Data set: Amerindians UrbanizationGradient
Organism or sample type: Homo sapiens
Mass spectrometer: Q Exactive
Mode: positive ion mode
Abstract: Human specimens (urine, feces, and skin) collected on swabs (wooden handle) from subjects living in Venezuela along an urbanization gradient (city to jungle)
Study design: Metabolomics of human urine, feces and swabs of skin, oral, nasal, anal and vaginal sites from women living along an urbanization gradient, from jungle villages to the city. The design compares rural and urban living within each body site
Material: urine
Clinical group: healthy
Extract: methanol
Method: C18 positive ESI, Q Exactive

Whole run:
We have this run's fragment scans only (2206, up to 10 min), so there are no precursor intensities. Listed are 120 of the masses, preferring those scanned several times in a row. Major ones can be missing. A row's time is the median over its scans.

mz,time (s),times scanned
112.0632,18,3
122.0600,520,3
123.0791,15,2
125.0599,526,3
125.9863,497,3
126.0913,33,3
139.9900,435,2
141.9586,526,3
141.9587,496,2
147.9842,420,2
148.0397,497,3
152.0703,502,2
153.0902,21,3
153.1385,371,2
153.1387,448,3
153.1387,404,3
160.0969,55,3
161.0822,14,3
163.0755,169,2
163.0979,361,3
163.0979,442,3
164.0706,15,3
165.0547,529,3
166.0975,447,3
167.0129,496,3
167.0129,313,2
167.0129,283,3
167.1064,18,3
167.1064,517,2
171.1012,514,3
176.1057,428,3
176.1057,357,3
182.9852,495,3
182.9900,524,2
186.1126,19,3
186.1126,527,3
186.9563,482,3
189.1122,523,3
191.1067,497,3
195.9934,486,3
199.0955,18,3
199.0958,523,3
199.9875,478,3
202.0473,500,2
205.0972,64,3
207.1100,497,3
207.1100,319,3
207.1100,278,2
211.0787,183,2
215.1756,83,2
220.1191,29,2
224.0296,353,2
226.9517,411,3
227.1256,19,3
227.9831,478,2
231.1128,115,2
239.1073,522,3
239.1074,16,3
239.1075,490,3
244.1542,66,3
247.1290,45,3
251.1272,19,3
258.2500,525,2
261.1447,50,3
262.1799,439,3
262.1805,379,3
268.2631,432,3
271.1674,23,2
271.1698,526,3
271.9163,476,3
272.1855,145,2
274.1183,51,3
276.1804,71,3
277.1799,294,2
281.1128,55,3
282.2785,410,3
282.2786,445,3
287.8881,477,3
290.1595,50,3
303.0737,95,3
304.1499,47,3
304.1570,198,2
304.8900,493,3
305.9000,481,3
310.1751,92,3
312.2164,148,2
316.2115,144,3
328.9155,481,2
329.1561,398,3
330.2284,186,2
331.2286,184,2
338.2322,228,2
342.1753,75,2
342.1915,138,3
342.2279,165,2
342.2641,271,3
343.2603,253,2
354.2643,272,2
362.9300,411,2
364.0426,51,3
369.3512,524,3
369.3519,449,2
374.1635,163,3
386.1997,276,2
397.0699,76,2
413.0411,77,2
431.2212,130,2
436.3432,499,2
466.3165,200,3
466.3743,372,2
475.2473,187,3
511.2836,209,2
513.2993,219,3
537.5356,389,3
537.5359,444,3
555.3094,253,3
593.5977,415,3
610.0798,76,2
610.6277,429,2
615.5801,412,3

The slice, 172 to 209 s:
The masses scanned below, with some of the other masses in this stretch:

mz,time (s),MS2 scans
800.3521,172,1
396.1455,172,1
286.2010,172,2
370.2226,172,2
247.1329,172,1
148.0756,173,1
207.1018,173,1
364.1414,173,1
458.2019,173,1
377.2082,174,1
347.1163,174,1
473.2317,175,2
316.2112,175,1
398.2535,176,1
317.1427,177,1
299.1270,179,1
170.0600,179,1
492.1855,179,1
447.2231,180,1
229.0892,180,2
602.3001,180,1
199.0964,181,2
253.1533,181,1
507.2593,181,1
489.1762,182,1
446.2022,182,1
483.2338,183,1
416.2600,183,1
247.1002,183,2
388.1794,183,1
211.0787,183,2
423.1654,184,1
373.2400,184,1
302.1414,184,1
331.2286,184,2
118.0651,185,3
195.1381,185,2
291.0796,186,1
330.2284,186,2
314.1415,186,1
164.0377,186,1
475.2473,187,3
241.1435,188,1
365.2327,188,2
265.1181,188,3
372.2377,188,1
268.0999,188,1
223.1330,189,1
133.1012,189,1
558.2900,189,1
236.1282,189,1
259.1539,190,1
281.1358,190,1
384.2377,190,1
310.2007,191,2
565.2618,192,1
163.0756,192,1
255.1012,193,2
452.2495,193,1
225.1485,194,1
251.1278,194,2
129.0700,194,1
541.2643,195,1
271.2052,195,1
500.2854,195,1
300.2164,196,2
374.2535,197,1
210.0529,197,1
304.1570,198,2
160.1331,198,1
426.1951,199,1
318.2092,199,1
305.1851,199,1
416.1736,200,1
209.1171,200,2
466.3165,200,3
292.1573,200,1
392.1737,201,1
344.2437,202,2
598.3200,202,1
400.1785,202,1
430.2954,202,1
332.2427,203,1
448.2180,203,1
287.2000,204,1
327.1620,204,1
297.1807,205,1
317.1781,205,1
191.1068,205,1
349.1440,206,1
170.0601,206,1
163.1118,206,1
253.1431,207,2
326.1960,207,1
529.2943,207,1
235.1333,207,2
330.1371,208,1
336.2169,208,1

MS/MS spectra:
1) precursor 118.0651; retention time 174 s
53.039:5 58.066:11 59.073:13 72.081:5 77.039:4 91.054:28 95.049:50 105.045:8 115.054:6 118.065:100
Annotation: The ion is C8H8N+.

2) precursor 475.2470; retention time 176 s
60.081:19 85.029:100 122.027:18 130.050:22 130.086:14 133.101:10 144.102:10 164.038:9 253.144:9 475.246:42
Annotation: C22H39N2O7S+; most likely C22H38N2O7S as [M+H]+. No structure assigned. A better scan would help confirm this.
Peaks:
  60.081: C3H10N+
  85.029: C4H5O2+
  122.027: C3H8NO2S+
  130.050: C5H8NO3+
  130.086: C6H12NO2+
  133.101: C10H13+
  144.102: C7H14NO2+
  164.038: C5H10NO3S+
  253.144: C14H21O4+
  475.246: C22H39N2O7S+ (precursor)
Chance of each structure for C22H38N2O7S [M+H]+:
  CCCCCC=CC(CC(=O)OC(CC(=O)[O-])C[N+](C)(C)C)SCC(NC(C)=O)C(=O)O (in silico) 0.08
  CCCCCC=CC(CC(=O)OC(CCC(=O)[O-])[N+](C)(C)C)SCC(NC(C)=O)C(=O)O (in silico) 0.04
  something else 0.88

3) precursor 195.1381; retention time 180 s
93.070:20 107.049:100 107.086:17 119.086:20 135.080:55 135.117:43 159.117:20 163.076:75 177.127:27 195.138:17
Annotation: The ion is C12H19O2+.
Peaks:
  93.070: C7H9+
  107.049: C7H7O+ loss of C5H12O
  107.086: C8H11+ loss of C4H8O2
  119.086: C9H11+ loss of C3H8O2
  135.080: C9H11O+ loss of C3H8O
  135.117: C10H15+ loss of C2H4O2
  159.117: C12H15+ loss of 2 H2O
  177.127: C12H17O+ loss of H2O
  195.138: C12H19O2+ (precursor)

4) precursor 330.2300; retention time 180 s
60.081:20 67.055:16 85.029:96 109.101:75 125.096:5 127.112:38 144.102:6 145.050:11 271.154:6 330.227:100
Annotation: Tentative composition C17H32NO5+.
Peaks:
  60.081: C3H10N+
  67.055: C5H7+
  85.029: C4H5O2+
  109.101: C8H13+
  125.096: C8H13O+
  127.112: C8H15O+
  144.102: C7H14NO2+
  145.050: C6H9O4+
  271.154: C14H23O5+ loss of C3H9N
  330.227: C17H32NO5+ (precursor)

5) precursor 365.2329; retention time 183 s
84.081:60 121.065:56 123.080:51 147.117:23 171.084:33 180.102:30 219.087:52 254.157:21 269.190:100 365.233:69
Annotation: By mass alone: 147.117 C11H15+, 84.081 C5H10N+. Often a marker: 84.081 (lysine or pipecolate immonium); isomers are possible. No confident formula. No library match.

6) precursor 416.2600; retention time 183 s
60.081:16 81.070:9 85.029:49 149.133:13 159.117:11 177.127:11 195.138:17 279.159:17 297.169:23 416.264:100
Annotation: By mass alone: 159.117 C12H15+, 149.133 C11H17+, 85.029 C4H5O2+, 81.070 C6H9+, 60.081 C3H10N+. Often a marker: 85.029 (the acylcarnitine marker); isomers are possible. No confident formula. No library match.

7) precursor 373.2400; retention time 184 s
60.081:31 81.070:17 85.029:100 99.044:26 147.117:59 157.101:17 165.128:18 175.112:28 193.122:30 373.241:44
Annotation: By mass alone: 157.101 C12H13+, 147.117 C11H15+, 85.029 C4H5O2+, 81.070 C6H9+, 60.081 C3H10N+. Often a marker: 85.029 (the acylcarnitine marker); isomers are possible. No confident formula. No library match.

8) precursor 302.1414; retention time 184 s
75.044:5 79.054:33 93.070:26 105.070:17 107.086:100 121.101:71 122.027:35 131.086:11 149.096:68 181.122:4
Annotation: Tentative formulas, best first: C14H24NO4S+, score 0.76. The first would be C14H23NO4S as [M+H]+. If C14H24NO4S+: peaks explained: 181.122 C11H17O2+, 149.096 C10H13O+, 131.086 C10H11+, 122.027 C3H8NO2S+, 121.101 C9H13+, 107.086 C8H11+, 105.070 C8H9+, 93.070 C7H9+, 79.054 C6H7+, 75.044 C3H7O2+. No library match.

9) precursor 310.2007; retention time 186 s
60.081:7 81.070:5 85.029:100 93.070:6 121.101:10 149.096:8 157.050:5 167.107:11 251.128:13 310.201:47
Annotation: acylcarnitine; CAR 10:3; C17H27NO4; [M+H]+. Double-bond position and branching are not determined.
Peaks:
  60.081: C3H10N+
  81.070: C6H9+
  85.029: C4H5O2+
  93.070: C7H9+
  121.101: C9H13+
  149.096: C10H13O+
  157.050: C7H9O4+
  167.107: C10H15O2+
  251.128: C14H19O4+ loss of C3H9N
  310.201: C17H28NO4+ (precursor)

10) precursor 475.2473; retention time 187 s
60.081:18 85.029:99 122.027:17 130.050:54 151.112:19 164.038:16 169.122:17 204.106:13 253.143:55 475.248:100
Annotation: C22H39N2O7S+; most likely C22H38N2O7S as [M+H]+. No structure assigned.
Peaks:
  60.081: C3H10N+
  85.029: C4H5O2+
  122.027: C3H8NO2S+
  130.050: C5H8NO3+
  151.112: C10H15O+
  164.038: C5H10NO3S+
  169.122: C10H17O2+
  204.106: C9H18NO2S+
  253.143: C14H21O4+
  475.248: C22H39N2O7S+ (precursor)
Chance of each structure for C22H38N2O7S [M+H]+:
  CCCCCC=CC(CC(=O)OC(CC(=O)[O-])C[N+](C)(C)C)SCC(NC(C)=O)C(=O)O (in silico) 0.11
  CCCCCC=CC(CC(=O)OC(CCC(=O)[O-])[N+](C)(C)C)SCC(NC(C)=O)C(=O)O (in silico) 0.05
  something else 0.84

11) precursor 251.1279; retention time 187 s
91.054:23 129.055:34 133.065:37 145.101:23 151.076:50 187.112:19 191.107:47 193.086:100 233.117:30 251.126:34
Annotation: The ion is C14H19O4+.
Peaks:
  91.054: C7H7+
  129.055: C6H9O3+
  133.065: C9H9O+
  145.101: C11H13+
  151.076: C9H11O2+
  187.112: C13H15O+ loss of CH2O2 + H2O
  191.107: C12H15O2+ loss of C2H4O2
  193.086: C11H13O3+ loss of C3H6O
  233.117: C14H17O3+ loss of H2O
  251.126: C14H19O4+ (precursor)

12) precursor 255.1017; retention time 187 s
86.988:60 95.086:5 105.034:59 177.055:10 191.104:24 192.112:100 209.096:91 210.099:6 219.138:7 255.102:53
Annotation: The ion is C16H15O3+. A better scan would help confirm this.

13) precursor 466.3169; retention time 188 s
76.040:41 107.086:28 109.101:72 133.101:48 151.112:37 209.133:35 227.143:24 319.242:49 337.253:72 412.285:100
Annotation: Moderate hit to glycocholic acid, C1(C(C)CCC(=O)NCC(=O)O)CCC2C3C(O)CC4CC(O)CCC4(C)C3CC(O)C12C; C26H43NO6 as [M+H]+. The formula is firmer than the structure. Compound class: Steroids and steroid derivatives.
Peaks:
  76.040: C2H6NO2+
  107.086: C8H11+
  109.101: C8H13+
  133.101: C10H13+
  209.133: C16H17+
  227.143: C16H19O+
  319.242: C24H31+
  337.253: C24H33O+
  412.285: C26H38NO3+ loss of 3 H2O

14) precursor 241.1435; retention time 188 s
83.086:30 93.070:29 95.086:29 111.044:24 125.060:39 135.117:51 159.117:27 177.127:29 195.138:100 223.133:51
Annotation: The ion is C13H21O4+.
Peaks:
  83.086: C6H11+
  93.070: C7H9+
  95.086: C7H11+
  111.044: C6H7O2+
  125.060: C7H9O2+
  135.117: C10H15+
  159.117: C12H15+
  177.127: C12H17O+ loss of CH2O2 + H2O
  195.138: C12H19O2+ loss of CH2O2
  223.133: C13H19O3+ loss of H2O

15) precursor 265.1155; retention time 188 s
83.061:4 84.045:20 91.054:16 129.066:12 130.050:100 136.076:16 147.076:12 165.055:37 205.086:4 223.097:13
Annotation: By mass alone: 147.076 C5H11N2O3+, 130.050 C5H8NO3+, 129.066 C5H9N2O2+, 91.054 C7H7+, 84.045 C4H6NO+. Often a marker: 91.054 (benzyl or tropylium), 84.045 (glutamate or glutamine fragment); isomers are possible. Tentative formulas, best first: C11H18N2NaO4+, score 0.12. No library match.

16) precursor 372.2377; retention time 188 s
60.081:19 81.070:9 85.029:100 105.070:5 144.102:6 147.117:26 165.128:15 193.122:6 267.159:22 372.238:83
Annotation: [M+H]+ of CAR 12:2;O2, C19H33NO6 (rule-based lipid annotation). The places of the oxygens and of any double bond are not determined.
Peaks:
  60.081: C3H10N+
  81.070: C6H9+
  85.029: C4H5O2+
  105.070: C8H9+
  144.102: C7H14NO2+
  147.117: C11H15+
  165.128: C11H17O+
  193.122: C12H17O2+
  267.159: C15H23O4+
  372.238: C19H34NO6+ (precursor)

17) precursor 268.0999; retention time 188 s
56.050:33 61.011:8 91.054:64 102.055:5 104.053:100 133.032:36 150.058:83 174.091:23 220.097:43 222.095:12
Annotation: C13H17NO3S, [M+H]+, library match (level 2). SMILES CSCCC(NC(=O)Cc1ccccc1)C(=O)O.
Peaks:
  56.050: C3H6N+
  61.011: C2H5S+
  91.054: C7H7+ benzyl/tropylium
  102.055: C4H8NO2+
  104.053: C4H10NS+
  133.032: C5H9O2S+ (*C(CCSC)C(=O)O)
  150.058: C5H12NO2S+ (*NC(CCSC)C(=O)O)
  174.091: C11H12NO+ loss of C2H6O2S
  220.097: C12H14NO3+ loss of CH4S
  222.095: C12H16NOS+ loss of CH2O2

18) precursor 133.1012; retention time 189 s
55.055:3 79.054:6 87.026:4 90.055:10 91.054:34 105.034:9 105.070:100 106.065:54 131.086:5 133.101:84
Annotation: The ion is C10H13+. Possibly formed in the source.
Peaks:
  79.054: C6H7+ loss of C4H6
  91.054: C7H7+ loss of C3H6
  105.070: C8H9+ loss of C2H4
  133.101: C10H13+ (precursor)

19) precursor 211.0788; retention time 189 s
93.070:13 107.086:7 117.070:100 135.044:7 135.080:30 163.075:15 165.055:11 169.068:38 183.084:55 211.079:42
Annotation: The ion is C11H15O2S+.
Peaks:
  93.070: C7H9+
  107.086: C8H11+
  117.070: C9H9+ loss of C2H6O2S
  135.044: C8H7O2+ loss of C3H8S
  135.080: C9H11O+ loss of C2H4OS
  163.075: C10H11O2+ loss of CH4S
  169.068: C9H13OS+ loss of C2H2O
  183.084: C10H15OS+ loss of CO
  211.079: C11H15O2S+ (precursor)

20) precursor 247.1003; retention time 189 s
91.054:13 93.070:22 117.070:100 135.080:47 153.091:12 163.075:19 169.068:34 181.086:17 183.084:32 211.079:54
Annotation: C11H19O4S+; most likely C11H18O4S as [M+H]+. No structure assigned.
Peaks:
  91.054: C7H7+
  93.070: C7H9+
  117.070: C9H9+
  135.080: C9H11O+
  153.091: C9H13O2+ loss of C2H6O2S
  163.075: C10H11O2+
  169.068: C9H13OS+ loss of C2H6O3
  181.086: C10H13O3+
  183.084: C10H15OS+ loss of CH2O2 + H2O
  211.079: C11H15O2S+ loss of 2 H2O

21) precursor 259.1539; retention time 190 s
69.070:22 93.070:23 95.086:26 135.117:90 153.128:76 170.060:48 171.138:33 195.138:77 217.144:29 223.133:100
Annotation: C13H23O5+; most likely C13H22O5 as [M+H]+. No structure assigned.
Peaks:
  69.070: C5H9+
  93.070: C7H9+
  95.086: C7H11+
  135.117: C10H15+
  153.128: C10H17O+
  171.138: C10H19O2+ loss of C3H4O3
  195.138: C12H19O2+ loss of CH2O2 + H2O
  217.144: C11H21O4+ loss of C2H2O
  223.133: C13H19O3+ loss of 2 H2O
Chance of each structure for C13H22O5 [M+H]+:
  3-oxotridecanedioic acid, O=C(O)CCCCCCCCCC(=O)CC(=O)O (in silico) 0.09
  2-oxotridecanedioic acid, O=C(O)CCCCCCCCCCC(=O)C(=O)O 0.05
  something else 0.86

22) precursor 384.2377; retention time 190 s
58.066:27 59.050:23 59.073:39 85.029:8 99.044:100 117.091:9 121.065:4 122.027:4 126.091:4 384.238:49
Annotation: Tentative composition C20H34NO6+.
Peaks:
  58.066: C3H8N+
  59.050: C3H7O+
  85.029: C4H5O2+
  99.044: C5H7O2+
  117.091: C6H13O2+
  126.091: C7H12NO+
  384.238: C20H34NO6+ (precursor)

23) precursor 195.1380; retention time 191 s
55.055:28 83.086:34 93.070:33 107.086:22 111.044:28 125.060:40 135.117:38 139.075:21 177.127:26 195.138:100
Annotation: The ion is C12H19O2+.
Peaks:
  55.055: C4H7+
  83.086: C6H11+
  93.070: C7H9+
  107.086: C8H11+ loss of C4H8O2
  111.044: C6H7O2+ loss of C6H12
  125.060: C7H9O2+ loss of C5H10
  135.117: C10H15+ loss of C2H4O2
  139.075: C8H11O2+ loss of C4H8
  177.127: C12H17O+ loss of H2O
  195.138: C12H19O2+ (precursor)

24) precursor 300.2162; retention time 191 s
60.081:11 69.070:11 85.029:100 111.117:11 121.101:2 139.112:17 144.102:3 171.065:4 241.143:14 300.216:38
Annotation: Level 3: CAR 9:1 | C16H29NO4 | [M+H]+.
Peaks:
  60.081: C3H10N+
  69.070: C5H9+
  85.029: C4H5O2+
  111.117: C8H15+
  139.112: C9H15O+
  241.143: C13H21O4+ loss of C3H9N
  300.216: C16H30NO4+ (precursor)

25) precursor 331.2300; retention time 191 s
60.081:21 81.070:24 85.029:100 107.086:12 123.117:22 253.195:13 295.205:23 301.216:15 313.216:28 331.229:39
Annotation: C17H32NO5+; most likely C17H31NO5 as [M+H]+. No structure assigned. What was isolated is the M+1 isotope of that ion.

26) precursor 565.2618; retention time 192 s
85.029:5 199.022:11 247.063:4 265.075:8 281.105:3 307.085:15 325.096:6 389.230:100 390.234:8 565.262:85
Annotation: C27H42NaO11+; most likely C27H42O11 as [M+Na]+. No structure assigned. A better scan would help confirm this.
Peaks:
  85.029: C4H5O2+
  199.022: C6H8NaO6+
  389.230: C21H34NaO5+
  565.262: C27H42NaO11+ (precursor)
Chance of each structure for C27H42O11 [M+Na]+:
  Cortolone-3-glucuronide, CC12CC(OC3OC(C(=O)O)C(O)C(O)C3O)CCC1CCC1C2C(=O)CC2(C)C1CCC2(O)C(O)CO 0.19
  CC12CCC(O)CC1CCC1C2C(O)CC2(C)C1CCC2(O)C(=O)COC1OC(C(=O)O)C(O)C(O)C1O 0.08
  CC12CCC(OC3OC(C(=O)O)C(O)C(O)C3O)CC1CCC1C2C(=O)CC2(C)C1CCC2(O)C(O)CO 0.03
  something else 0.70

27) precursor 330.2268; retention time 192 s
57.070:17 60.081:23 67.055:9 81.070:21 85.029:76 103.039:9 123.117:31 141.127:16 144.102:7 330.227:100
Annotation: Lipid: CAR 10:1;O (C17H31NO5, [M+H]+).
Peaks:
  57.070: C4H9+
  60.081: C3H10N+
  67.055: C5H7+
  81.070: C6H9+
  85.029: C4H5O2+
  103.039: C4H7O3+
  123.117: C9H15+
  141.127: C9H17O+
  144.102: C7H14NO2+
  330.227: C17H32NO5+ (precursor)

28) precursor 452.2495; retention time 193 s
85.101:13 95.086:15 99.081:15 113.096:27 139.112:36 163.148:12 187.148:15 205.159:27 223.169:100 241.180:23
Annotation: C20H38NO10+; most likely C20H34O10 as [M+NH4]+. No structure assigned.
Peaks:
  85.101: C6H13+
  95.086: C7H11+
  99.081: C6H11O+
  113.096: C7H13O+
  139.112: C9H15O+
  163.148: C12H19+
  187.148: C14H19+
  205.159: C14H21O+
  223.169: C14H23O2+
  241.180: C14H25O3+

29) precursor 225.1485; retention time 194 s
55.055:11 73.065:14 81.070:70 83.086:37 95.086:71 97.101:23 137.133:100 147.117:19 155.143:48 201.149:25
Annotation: C13H21O3+; most likely C13H20O3 as [M+H]+. No structure assigned.
Peaks:
  55.055: C4H7+
  73.065: C4H9O+
  81.070: C6H9+
  83.086: C6H11+
  95.086: C7H11+
  97.101: C7H13+
  137.133: C10H17+ loss of C3H4O3
  147.117: C11H15+ loss of C2H6O3
  155.143: C10H19O+ loss of C3H2O2

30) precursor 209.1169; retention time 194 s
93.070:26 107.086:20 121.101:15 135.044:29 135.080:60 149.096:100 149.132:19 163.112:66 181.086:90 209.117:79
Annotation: The ion is C12H17O3+.
Peaks:
  93.070: C7H9+
  107.086: C8H11+
  121.101: C9H13+ loss of C3H4O3
  135.044: C8H7O2+ loss of C4H10O
  135.080: C9H11O+ loss of C3H6O2
  149.096: C10H13O+ loss of C2H4O2
  163.112: C11H15O+ loss of CH2O2
  181.086: C10H13O3+ loss of C2H4
  209.117: C12H17O3+ (precursor)

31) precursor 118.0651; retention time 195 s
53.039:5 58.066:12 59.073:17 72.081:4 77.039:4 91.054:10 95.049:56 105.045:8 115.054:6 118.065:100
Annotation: The ion is C8H8N+.

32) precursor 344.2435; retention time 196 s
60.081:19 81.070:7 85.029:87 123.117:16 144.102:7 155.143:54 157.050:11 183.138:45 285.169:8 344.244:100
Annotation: CAR 11:1;O, C18H33NO5, [M+H]+; acylcarnitine by its class-specific fragments.
Peaks:
  60.081: C3H10N+
  81.070: C6H9+
  85.029: C4H5O2+
  123.117: C9H15+
  144.102: C7H14NO2+
  155.143: C10H19O+
  157.050: C7H9O4+
  183.138: C11H19O2+
  285.169: C15H25O5+ loss of C3H9N
  344.244: C18H34NO5+ (precursor)

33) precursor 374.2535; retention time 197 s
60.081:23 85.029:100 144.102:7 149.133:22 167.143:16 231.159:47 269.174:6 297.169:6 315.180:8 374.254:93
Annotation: Level 3: CAR 12:1;O2 | C19H35NO6 | [M+H]+.
Peaks:
  60.081: C3H10N+
  85.029: C4H5O2+
  144.102: C7H14NO2+
  149.133: C11H17+
  167.143: C11H19O+
  231.159: C12H23O4+
  269.174: C15H25O4+
  297.169: C16H25O5+
  315.180: C16H27O6+ loss of C3H9N
  374.254: C19H36NO6+ (precursor)

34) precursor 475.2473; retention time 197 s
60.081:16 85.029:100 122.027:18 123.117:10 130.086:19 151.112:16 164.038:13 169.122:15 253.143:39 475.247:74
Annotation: C22H39N2O7S+; most likely C22H38N2O7S as [M+H]+. No structure assigned.
Peaks:
  60.081: C3H10N+
  85.029: C4H5O2+
  122.027: C3H8NO2S+
  123.117: C9H15+
  130.086: C6H12NO2+
  151.112: C10H15O+
  164.038: C5H10NO3S+
  169.122: C10H17O2+
  253.143: C14H21O4+
  475.247: C22H39N2O7S+ (precursor)
Chance of each structure for C22H38N2O7S [M+H]+:
  CCCCCC=CC(CC(=O)OC(CC(=O)[O-])C[N+](C)(C)C)SCC(NC(C)=O)C(=O)O (in silico) 0.15
  something else 0.85

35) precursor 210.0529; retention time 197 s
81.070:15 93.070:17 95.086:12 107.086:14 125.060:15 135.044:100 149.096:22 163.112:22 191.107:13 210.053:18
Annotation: The ion is C11H9NNaO2+. This ion alone may not settle the call.

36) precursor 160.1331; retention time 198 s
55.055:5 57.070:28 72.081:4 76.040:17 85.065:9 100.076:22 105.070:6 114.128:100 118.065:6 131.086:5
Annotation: The ion is C8H18NO2+. Likely class: Carboxylic acids and derivatives. Possibly formed in the source.
Peaks:
  55.055: C4H7+
  57.070: C4H9+
  72.081: C4H10N+ loss of C4H8O2
  76.040: C2H6NO2+ loss of C6H12
  85.065: C5H9O+ loss of C3H9NO
  100.076: C5H10NO+ loss of C3H8O
  114.128: C7H16N+ loss of CH2O2

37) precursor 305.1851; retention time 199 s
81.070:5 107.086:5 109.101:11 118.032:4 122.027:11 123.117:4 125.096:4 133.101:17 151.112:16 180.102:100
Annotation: Tentative composition C17H25N2O3+. A better scan would help confirm this.
Peaks:
  81.070: C6H9+
  107.086: C8H11+
  109.101: C8H13+
  123.117: C9H15+
  125.096: C8H13O+
  133.101: C10H13+
  151.112: C10H15O+
  180.102: C10H14NO2+

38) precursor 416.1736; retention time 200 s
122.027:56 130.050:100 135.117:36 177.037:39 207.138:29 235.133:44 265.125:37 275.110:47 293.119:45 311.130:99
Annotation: Tentative composition C19H30NO7S+. Likely class: Carboxylic acids and derivatives.
Peaks:
  122.027: C3H8NO2S+
  130.050: C5H8NO3+
  135.117: C10H15+
  177.037: C10H9OS+
  207.138: C13H19O2+
  235.133: C14H19O3+
  265.125: C15H21O2S+
  275.110: C16H19O2S+
  293.119: C16H21O3S+
  311.130: C16H23O4S+

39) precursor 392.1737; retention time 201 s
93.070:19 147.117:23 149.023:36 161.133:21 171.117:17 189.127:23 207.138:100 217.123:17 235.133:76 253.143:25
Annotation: By mass alone: 171.117 C13H15+, 161.133 C12H17+, 147.117 C11H15+, 93.070 C7H9+. Tentative formulas, best first: C17H30NO7S+, score 0.39. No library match.

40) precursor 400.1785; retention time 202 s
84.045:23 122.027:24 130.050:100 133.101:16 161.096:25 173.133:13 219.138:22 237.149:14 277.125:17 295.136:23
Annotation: Tentative formulas, best first: C19H30NO6S+, score 0.78. If C19H30NO6S+: fragment formulas: 295.136 C16H23O3S+, 277.125 C16H21O2S+, 237.149 C14H21O3+, 219.138 C14H19O2+, 173.133 C13H17+, 161.096 C11H13O+, 133.101 C10H13+, 130.050 C5H8NO3+, 122.027 C3H8NO2S+, 84.045 C4H6NO+. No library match.

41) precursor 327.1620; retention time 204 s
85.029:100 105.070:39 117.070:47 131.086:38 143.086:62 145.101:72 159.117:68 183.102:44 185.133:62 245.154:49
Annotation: Tentative composition C17H27O4S+. This ion alone may not settle the call.
Peaks:
  85.029: C4H5O2+
  105.070: C8H9+
  117.070: C9H9+
  131.086: C10H11+
  143.086: C11H11+
  145.101: C11H13+
  159.117: C12H15+
  183.102: C10H15O3+
  185.133: C14H17+
  245.154: C16H21O2+

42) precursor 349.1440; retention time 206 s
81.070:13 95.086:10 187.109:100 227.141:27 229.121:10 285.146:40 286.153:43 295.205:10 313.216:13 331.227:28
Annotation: By mass alone: 95.086 C7H11+, 81.070 C6H9+. No confident formula. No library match.

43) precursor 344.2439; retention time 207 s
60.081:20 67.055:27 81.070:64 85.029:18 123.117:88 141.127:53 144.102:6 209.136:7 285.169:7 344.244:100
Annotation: C18H34NO5+; most likely C18H33NO5 as [M+H]+. No structure assigned.
Peaks:
  60.081: C3H10N+
  67.055: C5H7+
  81.070: C6H9+
  85.029: C4H5O2+
  123.117: C9H15+
  141.127: C9H17O+
  144.102: C7H14NO2+
  285.169: C15H25O5+ loss of C3H9N
  344.244: C18H34NO5+ (precursor)

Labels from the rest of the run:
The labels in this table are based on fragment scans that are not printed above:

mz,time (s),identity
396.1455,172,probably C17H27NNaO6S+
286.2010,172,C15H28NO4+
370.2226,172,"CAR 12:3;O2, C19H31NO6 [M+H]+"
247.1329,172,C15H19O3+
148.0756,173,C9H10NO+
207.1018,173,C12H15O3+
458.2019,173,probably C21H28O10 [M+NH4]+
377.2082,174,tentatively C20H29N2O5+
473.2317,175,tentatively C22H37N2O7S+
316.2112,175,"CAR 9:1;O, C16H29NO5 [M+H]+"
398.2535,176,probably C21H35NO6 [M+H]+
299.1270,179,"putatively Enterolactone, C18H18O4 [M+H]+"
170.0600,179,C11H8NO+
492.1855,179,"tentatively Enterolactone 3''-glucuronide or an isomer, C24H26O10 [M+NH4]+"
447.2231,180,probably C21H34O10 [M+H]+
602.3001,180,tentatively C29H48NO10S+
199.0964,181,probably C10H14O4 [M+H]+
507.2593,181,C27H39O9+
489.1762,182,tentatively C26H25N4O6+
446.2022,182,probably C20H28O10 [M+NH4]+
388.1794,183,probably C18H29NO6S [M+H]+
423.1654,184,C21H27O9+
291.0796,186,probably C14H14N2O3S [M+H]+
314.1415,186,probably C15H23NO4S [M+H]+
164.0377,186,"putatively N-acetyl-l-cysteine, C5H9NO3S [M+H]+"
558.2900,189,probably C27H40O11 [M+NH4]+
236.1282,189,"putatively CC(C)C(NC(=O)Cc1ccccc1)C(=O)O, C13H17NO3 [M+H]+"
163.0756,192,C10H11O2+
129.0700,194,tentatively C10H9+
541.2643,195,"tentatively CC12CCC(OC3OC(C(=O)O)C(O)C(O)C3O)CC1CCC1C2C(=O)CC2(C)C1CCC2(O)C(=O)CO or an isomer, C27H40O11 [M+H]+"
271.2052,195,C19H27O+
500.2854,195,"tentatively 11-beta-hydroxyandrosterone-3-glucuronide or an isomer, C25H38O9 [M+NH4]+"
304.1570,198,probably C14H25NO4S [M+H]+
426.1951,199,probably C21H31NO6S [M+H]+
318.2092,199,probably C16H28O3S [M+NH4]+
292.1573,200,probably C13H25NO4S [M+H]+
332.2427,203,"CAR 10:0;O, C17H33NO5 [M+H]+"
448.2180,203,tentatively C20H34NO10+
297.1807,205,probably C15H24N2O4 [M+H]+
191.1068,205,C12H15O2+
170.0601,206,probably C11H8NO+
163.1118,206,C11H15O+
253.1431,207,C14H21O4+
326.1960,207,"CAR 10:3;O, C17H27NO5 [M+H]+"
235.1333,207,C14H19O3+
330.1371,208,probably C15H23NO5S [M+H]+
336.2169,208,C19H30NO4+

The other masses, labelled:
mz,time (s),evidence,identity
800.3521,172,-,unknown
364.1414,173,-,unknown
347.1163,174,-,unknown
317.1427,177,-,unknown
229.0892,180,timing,probably [M+H-H2O]+ of the molecule that gives 247.1002 (C11H18O4S)
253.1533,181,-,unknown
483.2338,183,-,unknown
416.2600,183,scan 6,unknown
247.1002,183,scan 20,probably C11H18O4S [M+H]+
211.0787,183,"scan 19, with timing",probably [M+H-2H2O]+ of the molecule that gives 247.1002 (C11H18O4S)
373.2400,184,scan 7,unknown
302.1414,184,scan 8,unknown
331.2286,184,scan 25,perhaps an isotope peak of C17H32NO5+
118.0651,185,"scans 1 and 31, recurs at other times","probably C8H8N+ (perhaps background, or a peak's tail)"
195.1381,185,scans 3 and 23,C12H19O2+
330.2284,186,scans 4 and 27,"CAR 10:1;O, C17H31NO5 [M+H]+"
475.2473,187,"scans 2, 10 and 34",probably C22H38N2O7S [M+H]+
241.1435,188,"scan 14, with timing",probably [M+H-H2O]+ of the molecule that gives 259.1539 (C13H22O5)
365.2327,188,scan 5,unknown
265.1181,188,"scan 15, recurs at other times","unknown (perhaps background, or a peak's tail)"
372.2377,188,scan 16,"CAR 12:2;O2, C19H33NO6 [M+H]+"
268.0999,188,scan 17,"putatively CSCCC(NC(=O)Cc1ccccc1)C(=O)O, C13H17NO3S [M+H]+"
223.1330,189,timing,probably [M+H-2H2O]+ of the molecule that gives 259.1539 (C13H22O5)
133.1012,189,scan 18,C10H13+
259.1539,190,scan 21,probably C13H22O5 [M+H]+
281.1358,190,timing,probably [M+Na]+ of the molecule that gives 259.1539 (C13H22O5)
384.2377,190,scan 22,tentatively C20H34NO6+
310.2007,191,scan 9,"CAR 10:3, C17H27NO4 [M+H]+"
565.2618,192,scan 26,probably C27H42O11 [M+Na]+
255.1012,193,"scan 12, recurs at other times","probably C16H15O3+ (perhaps background, or a peak's tail)"
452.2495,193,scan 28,probably C20H34O10 [M+NH4]+
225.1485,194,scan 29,probably C13H20O3 [M+H]+
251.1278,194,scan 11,C14H19O4+
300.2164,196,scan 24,"CAR 9:1, C16H29NO4 [M+H]+"
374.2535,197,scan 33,"CAR 12:1;O2, C19H35NO6 [M+H]+"
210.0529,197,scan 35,probably C11H9NNaO2+
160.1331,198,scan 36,C8H18NO2+
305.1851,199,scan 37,tentatively C17H25N2O3+
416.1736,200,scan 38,tentatively C19H30NO7S+
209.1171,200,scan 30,C12H17O3+
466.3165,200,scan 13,"tentatively glycocholic acid or an isomer, C26H43NO6 [M+H]+"
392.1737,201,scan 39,unknown
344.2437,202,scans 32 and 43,"CAR 11:1;O, C18H33NO5 [M+H]+"
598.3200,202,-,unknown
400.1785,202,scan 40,unknown
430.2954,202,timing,probably [M+H-2H2O]+ of the molecule that gives 466.3165 (tentatively glycocholic acid or an isomer)
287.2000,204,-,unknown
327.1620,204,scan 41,tentatively C17H27O4S+
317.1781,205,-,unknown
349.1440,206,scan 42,unknown
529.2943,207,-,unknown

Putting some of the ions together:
- At 183 s, 3 masses probably come from one molecule, C11H18O4S: 247.1002 [M+H]+, 229.0892 [M+H-H2O]+ and 211.0787 [M+H-2H2O]+.
- At 190 s, 4 masses probably come from one molecule, C13H22O5: 259.1539 [M+H]+, 281.1358 [M+Na]+, 241.1435 [M+H-H2O]+ and 223.1330 [M+H-2H2O]+.
- At 200 s, 2 masses probably come from one molecule, tentatively glycocholic acid or an isomer (C26H43NO6): 466.3165 [M+H]+ and 430.2954 [M+H-2H2O]+.